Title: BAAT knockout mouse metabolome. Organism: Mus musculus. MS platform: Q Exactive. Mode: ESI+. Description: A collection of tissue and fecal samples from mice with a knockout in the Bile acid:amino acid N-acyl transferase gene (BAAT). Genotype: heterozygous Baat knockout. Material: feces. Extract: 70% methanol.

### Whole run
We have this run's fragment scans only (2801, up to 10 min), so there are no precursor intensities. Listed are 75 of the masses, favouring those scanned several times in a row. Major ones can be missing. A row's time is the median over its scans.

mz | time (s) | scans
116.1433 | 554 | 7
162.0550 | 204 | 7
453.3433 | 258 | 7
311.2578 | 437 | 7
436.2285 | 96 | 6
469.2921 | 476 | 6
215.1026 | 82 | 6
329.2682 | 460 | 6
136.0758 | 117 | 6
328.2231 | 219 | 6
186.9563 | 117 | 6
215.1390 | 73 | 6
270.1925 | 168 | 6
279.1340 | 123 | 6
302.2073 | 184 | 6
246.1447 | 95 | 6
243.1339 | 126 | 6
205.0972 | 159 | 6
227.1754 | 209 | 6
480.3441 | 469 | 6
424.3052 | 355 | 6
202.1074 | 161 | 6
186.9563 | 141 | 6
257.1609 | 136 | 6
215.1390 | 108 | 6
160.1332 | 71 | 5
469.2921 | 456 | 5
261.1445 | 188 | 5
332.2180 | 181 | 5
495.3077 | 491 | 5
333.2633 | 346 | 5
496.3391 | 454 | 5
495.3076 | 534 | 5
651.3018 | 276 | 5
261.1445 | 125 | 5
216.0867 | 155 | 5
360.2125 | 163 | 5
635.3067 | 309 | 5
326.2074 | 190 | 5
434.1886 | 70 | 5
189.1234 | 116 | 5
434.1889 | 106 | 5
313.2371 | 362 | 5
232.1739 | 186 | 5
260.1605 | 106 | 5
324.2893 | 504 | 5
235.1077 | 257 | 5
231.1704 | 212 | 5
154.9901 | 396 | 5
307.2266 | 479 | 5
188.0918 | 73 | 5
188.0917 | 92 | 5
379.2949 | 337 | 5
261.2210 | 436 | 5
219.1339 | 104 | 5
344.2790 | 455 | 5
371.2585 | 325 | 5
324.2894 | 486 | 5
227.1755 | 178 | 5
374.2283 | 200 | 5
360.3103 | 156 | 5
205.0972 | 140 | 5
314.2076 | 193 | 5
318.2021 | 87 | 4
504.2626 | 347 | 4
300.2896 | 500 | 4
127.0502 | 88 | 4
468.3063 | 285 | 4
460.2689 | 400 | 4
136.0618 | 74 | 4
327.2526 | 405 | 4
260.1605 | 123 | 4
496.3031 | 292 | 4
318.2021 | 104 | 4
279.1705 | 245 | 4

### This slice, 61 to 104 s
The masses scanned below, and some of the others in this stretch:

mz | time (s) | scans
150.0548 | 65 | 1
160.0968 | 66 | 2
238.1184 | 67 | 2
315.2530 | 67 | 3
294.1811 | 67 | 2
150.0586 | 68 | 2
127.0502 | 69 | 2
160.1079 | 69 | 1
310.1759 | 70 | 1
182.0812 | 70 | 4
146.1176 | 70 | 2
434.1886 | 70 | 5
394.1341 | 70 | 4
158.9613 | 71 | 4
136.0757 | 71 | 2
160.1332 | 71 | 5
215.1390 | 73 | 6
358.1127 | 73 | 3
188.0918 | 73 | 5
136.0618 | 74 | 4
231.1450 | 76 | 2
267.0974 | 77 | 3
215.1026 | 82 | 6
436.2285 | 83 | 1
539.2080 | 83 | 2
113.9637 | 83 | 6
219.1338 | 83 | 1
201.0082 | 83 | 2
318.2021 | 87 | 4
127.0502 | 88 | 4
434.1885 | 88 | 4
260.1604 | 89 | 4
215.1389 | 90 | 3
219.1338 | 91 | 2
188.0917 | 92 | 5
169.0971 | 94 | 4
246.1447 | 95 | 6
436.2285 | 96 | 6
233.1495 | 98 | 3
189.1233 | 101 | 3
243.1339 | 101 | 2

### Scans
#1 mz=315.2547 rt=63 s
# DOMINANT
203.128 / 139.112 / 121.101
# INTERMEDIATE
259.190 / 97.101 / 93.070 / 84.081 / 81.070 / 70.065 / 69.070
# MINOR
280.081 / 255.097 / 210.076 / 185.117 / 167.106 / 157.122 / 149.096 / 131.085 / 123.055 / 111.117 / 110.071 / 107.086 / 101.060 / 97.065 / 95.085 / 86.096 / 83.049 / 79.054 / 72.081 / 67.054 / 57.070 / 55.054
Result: Low-mass fragments fit 157.122 C9H17O2+, 139.112 C9H15O+, 111.117 C8H15+, 107.086 C8H11+, 97.101 C7H13+, 97.065 C6H9O+, 95.085 C7H11+, 93.070 C7H9+, 84.081 C5H10N+, 83.049 C5H7O+, 81.070 C6H9+, 79.054 C6H7+, 70.065 C4H8N+, 69.070 C5H9+, 67.054 C5H7+, 57.070 C4H9+, 55.054 C4H7+. Commonly read as 84.081 (lysine or pipecolate immonium), 70.065 (proline immonium), though other structures fit. Formula: undetermined. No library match.

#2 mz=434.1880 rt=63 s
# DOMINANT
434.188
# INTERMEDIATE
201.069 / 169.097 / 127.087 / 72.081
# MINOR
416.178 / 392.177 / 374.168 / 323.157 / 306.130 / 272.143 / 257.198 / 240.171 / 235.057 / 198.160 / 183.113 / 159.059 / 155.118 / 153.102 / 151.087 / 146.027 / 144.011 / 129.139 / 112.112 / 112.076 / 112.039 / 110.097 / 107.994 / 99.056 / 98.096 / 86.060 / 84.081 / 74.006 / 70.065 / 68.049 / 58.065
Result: Ion C17H32N5O4S2+, likely [M+H]+ of C17H31N5O4S2; structure open. Estimated probability 0.85. Class: Carboxylic acids and derivatives.
Annotated peaks: m/z 434.188 C17H32N5O4S2+ precursor; m/z 416.178 C17H30N5O3S2+; m/z 392.177 C15H30N5O3S2+; m/z 374.168 C15H28N5O2S2+; m/z 323.157 C12H27N4O2S2+; m/z 306.130 C12H24N3O2S2+; m/z 272.143 C12H22N3O2S+; m/z 240.171 C12H22N3O2+; m/z 198.160 C10H20N3O+; m/z 183.113 C9H15N2O2+; m/z 169.097 C8H13N2O2+; m/z 159.059 C6H11N2OS+; m/z 155.118 C8H15N2O+; m/z 153.102 C8H13N2O+; m/z 151.087 C8H11N2O+; m/z 146.027 C5H8NO2S+; m/z 144.011 C5H6NO2S+; m/z 129.139 C7H17N2+; m/z 127.087 C6H11N2O+; m/z 112.112 C7H14N+; m/z 112.076 C6H10NO+; m/z 112.039 C5H6NO2+; m/z 110.097 C7H12N+; m/z 107.994 C2H6NS2+; m/z 99.056 C4H7N2O+; m/z 98.096 C6H12N+; m/z 86.060 C4H8NO+; m/z 84.081 C5H10N+; m/z 74.006 C2H4NS+; m/z 72.081 C4H10N+; m/z 70.065 C4H8N+; m/z 68.049 C4H6N+; m/z 58.065 C3H8N+

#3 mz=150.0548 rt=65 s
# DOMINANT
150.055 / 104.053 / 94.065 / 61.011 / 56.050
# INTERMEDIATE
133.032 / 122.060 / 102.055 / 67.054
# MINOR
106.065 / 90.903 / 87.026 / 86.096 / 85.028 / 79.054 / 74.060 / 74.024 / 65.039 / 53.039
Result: Composition C8H8NO2+; not identified further.

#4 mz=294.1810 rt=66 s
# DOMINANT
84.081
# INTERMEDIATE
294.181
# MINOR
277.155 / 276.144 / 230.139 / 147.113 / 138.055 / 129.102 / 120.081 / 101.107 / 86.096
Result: Tentatively Lysylphenylalanine, NCCCCC(N)C(=O)NC(Cc1ccccc1)C(=O)O or a related isomer (C15H23N3O3, [M+H]+). Estimated probability 0.57. Class: Carboxylic acids and derivatives.
Annotated peaks: m/z 294.181 C15H24N3O3+ precursor; m/z 277.155 C15H21N2O3+; m/z 138.055 C7H8NO2+; m/z 129.102 C6H13N2O+; m/z 120.081 C8H10N+; m/z 84.081 C5H10N+

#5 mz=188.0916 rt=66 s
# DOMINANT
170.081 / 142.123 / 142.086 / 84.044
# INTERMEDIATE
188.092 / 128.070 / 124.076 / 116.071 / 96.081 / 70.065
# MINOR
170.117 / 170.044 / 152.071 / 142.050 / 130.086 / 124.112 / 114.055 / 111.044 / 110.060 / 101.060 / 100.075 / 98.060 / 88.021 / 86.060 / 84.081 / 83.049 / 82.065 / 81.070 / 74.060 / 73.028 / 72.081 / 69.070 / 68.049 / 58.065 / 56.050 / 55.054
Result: Ion C8H14NO4+, likely [M+H]+ of C8H13NO4; structure open. Estimated probability 0.81.
Annotated peaks: m/z 188.092 C8H14NO4+ precursor; m/z 170.081 C8H12NO3+; m/z 142.086 C7H12NO2+; m/z 142.050 C6H8NO3+; m/z 130.086 C6H12NO2+; m/z 128.070 C6H10NO2+; m/z 124.076 C7H10NO+; m/z 116.071 C5H10NO2+; m/z 114.055 C5H8NO2+; m/z 111.044 C6H7O2+; m/z 101.060 C5H9O2+; m/z 100.075 C5H10NO+; m/z 98.060 C5H8NO+; m/z 96.081 C6H10N+; m/z 86.060 C4H8NO+; m/z 84.081 C5H10N+; m/z 84.044 C4H6NO+; m/z 82.065 C5H8N+; m/z 81.070 C6H9+; m/z 74.060 C3H8NO+; m/z 73.028 C3H5O2+; m/z 72.081 C4H10N+; m/z 70.065 C4H8N+; m/z 69.070 C5H9+; m/z 68.049 C4H6N+; m/z 56.050 C3H6N+; m/z 55.054 C4H7+

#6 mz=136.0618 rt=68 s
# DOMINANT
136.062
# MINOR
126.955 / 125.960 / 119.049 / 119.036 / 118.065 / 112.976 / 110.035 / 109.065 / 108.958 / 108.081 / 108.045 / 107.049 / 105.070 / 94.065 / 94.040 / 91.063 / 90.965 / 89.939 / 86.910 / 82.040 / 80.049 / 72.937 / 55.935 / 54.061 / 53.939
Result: Composition C5H6N5+; not identified further.

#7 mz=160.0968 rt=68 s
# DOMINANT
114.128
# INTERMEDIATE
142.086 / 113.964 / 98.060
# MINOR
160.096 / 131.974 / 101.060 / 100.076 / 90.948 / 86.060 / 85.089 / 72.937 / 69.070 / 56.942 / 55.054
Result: Ion C7H14NO3+, likely [M+H]+ of C7H13NO3; structure open. Some main peaks are unassigned, so the spectrum may be mixed.

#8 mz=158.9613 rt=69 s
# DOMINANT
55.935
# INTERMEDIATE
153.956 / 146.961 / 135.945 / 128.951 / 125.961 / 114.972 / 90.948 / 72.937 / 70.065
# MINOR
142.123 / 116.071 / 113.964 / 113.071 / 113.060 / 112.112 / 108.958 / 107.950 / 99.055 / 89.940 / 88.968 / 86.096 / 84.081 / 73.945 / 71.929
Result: Likely salt cluster ion. Estimated probability 0.80.

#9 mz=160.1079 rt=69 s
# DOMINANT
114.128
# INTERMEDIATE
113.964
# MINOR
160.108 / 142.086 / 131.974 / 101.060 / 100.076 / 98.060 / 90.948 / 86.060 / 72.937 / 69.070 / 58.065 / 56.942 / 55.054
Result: Ion C6H14N3O2+, likely [M+H]+ of C6H13N3O2; structure open. Some main peaks are unassigned, so the spectrum may be mixed.

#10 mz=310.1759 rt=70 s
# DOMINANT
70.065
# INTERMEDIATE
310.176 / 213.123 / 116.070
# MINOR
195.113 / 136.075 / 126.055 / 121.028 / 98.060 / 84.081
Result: Likely Pro-Pro-Pro, O=C(O)C1CCCN1C(=O)C1CCCN1C(=O)C1CCCN1 or a close isomer (C15H23N3O4, [M+H]+). Estimated probability 0.78. Class: Polypeptides.
Annotated peaks: m/z 310.176 C15H24N3O4+ precursor; m/z 213.123 C10H17N2O3+; m/z 195.113 C10H15N2O2+; m/z 136.075 C8H10NO+; m/z 126.055 C6H8NO2+; m/z 116.070 C5H10NO2+; m/z 98.060 C5H8NO+; m/z 84.081 C5H10N+; m/z 70.065 C4H8N+

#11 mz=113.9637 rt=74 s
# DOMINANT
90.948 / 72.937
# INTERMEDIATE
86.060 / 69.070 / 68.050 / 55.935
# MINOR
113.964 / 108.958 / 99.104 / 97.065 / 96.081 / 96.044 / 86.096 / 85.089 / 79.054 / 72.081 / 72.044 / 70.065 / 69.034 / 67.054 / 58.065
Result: Reads as iron adduct ion (FeC2H4NO+). Estimated probability 0.97.

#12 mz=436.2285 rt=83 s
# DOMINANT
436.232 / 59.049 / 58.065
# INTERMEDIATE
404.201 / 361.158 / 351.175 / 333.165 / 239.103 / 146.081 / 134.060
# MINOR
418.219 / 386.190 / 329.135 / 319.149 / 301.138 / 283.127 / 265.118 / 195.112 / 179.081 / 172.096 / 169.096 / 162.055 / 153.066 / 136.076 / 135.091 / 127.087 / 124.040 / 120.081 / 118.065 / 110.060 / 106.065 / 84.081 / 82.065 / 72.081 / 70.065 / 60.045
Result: Best ion formula, uncertain: C19H30N7O5+. A better scan would help confirm this. Estimated probability 0.73.
Annotated peaks: m/z 436.232 C19H30N7O5+ precursor; m/z 418.219 C19H28N7O4+; m/z 301.138 C11H19N5O5+•; m/z 265.118 C13H17N2O4+; m/z 195.112 C10H15N2O2+; m/z 179.081 C9H11N2O2+; m/z 172.096 C8H14NO3+; m/z 169.096 C8H13N2O2+; m/z 162.055 C9H8NO2+; m/z 153.066 C7H9N2O2+; m/z 146.081 C6H12NO3+; m/z 136.076 C8H10NO+; m/z 135.091 C8H11N2+; m/z 134.060 C8H8NO+; m/z 127.087 C6H11N2O+; m/z 124.040 C6H6NO2+; m/z 120.081 C8H10N+; m/z 118.065 C8H8N+; m/z 110.060 C6H8NO+; m/z 106.065 C7H8N+; m/z 84.081 C5H10N+; m/z 82.065 C5H8N+; m/z 72.081 C4H10N+; m/z 70.065 C4H8N+; m/z 60.045 C2H6NO+; m/z 59.049 C3H7O+; m/z 58.065 C3H8N+

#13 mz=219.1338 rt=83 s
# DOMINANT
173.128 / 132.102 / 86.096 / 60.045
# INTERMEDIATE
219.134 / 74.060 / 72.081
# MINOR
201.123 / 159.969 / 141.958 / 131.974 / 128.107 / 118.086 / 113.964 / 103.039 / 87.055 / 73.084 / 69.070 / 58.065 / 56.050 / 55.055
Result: Likely Serylleucine, CC(C)CC(NC(=O)C(N)CO)C(=O)O or a close isomer (C9H18N2O4, [M+H]+). Estimated probability 0.70. Class: Carboxylic acids and derivatives.
Possible structures for C9H18N2O4 [M+H]+ (probability): Serylleucine, CC(C)CC(NC(=O)C(N)CO)C(=O)O (0.47); Ser-Ile, CCC(C)C(NC(=O)C(N)CO)C(=O)O (0.09); something else (0.44)
Annotated peaks: m/z 219.134 C9H19N2O4+ precursor; m/z 201.123 C9H17N2O3+; m/z 173.128 C8H17N2O2+; m/z 132.102 C6H14NO2+; m/z 128.107 C7H14NO+; m/z 118.086 C5H12NO2+; m/z 86.096 C5H12N+; m/z 74.060 C3H8NO+; m/z 72.081 C4H10N+; m/z 69.070 C5H9+; m/z 60.045 C2H6NO+; m/z 58.065 C3H8N+; m/z 56.050 C3H6N+; m/z 55.055 C4H7+

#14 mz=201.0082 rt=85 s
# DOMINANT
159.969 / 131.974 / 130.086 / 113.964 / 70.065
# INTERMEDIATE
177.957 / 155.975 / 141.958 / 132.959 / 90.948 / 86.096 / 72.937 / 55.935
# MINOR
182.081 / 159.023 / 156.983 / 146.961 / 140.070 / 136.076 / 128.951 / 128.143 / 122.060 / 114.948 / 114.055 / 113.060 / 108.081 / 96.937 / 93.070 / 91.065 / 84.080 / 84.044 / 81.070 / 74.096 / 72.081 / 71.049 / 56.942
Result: Likely inorganic or metal-containing ion. Estimated probability 0.80.

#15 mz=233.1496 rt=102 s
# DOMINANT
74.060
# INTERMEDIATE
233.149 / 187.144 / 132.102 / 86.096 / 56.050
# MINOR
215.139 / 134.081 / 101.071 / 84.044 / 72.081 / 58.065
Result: Ion C10H21N2O4+, likely [M+H]+ of C10H20N2O4; structure open. Estimated probability 0.99. Class: Carboxylic acids and derivatives.
Annotated peaks: m/z 233.149 C10H21N2O4+ precursor; m/z 215.139 C10H19N2O3+; m/z 187.144 C9H19N2O2+; m/z 134.081 C5H12NO3+; m/z 132.102 C6H14NO2+; m/z 86.096 C5H12N+; m/z 74.060 C3H8NO+; m/z 72.081 C4H10N+; m/z 58.065 C3H8N+; m/z 56.050 C3H6N+

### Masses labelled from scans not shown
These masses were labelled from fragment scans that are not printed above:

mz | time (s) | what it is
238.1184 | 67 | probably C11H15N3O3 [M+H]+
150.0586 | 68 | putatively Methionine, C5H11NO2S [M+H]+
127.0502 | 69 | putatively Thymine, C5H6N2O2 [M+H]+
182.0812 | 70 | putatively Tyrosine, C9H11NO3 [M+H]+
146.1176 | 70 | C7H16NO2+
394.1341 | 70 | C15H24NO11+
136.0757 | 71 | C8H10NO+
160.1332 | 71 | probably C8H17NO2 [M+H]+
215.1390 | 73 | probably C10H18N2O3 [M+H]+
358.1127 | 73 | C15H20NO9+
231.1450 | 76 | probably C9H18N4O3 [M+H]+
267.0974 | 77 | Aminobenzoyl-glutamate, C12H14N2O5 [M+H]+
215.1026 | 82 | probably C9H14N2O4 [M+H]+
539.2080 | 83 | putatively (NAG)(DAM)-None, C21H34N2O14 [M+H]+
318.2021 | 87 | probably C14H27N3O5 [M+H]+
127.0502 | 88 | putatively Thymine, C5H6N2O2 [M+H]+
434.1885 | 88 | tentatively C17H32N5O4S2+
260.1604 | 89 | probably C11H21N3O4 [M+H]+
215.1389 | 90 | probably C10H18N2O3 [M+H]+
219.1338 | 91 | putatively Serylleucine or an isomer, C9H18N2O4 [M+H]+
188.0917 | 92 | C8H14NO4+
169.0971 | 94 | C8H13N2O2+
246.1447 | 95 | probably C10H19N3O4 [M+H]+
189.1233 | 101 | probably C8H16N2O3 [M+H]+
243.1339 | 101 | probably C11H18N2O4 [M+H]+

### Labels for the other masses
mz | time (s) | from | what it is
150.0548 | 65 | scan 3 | probably C8H8NO2+
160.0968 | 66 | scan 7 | probably C7H13NO3 [M+H]+ (the spectrum may be mixed)
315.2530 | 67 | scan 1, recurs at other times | not assigned (perhaps background, or a peak's tail)
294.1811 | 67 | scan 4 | tentatively Lysylphenylalanine or an isomer, C15H23N3O3 [M+H]+
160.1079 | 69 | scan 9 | probably C6H13N3O2 [M+H]+ (the spectrum may be mixed)
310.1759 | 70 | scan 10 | likely Pro-Pro-Pro or an isomer, C15H23N3O4 [M+H]+
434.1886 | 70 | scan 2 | probably C17H31N5O4S2 [M+H]+
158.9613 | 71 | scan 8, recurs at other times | probably a salt cluster ion (perhaps background, or a peak's tail)
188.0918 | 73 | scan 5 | probably C8H13NO4 [M+H]+
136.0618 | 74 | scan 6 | probably C5H6N5+
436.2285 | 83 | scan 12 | tentatively C19H30N7O5+
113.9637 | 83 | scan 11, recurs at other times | probably an iron adduct ion (perhaps background, or a peak's tail)
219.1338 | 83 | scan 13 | likely Serylleucine or an isomer, C9H18N2O4 [M+H]+
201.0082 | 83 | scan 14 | probably an inorganic or metal-containing ion
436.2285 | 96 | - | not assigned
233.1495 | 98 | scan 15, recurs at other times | probably C10H20N2O4 [M+H]+ (perhaps background, or a peak's tail)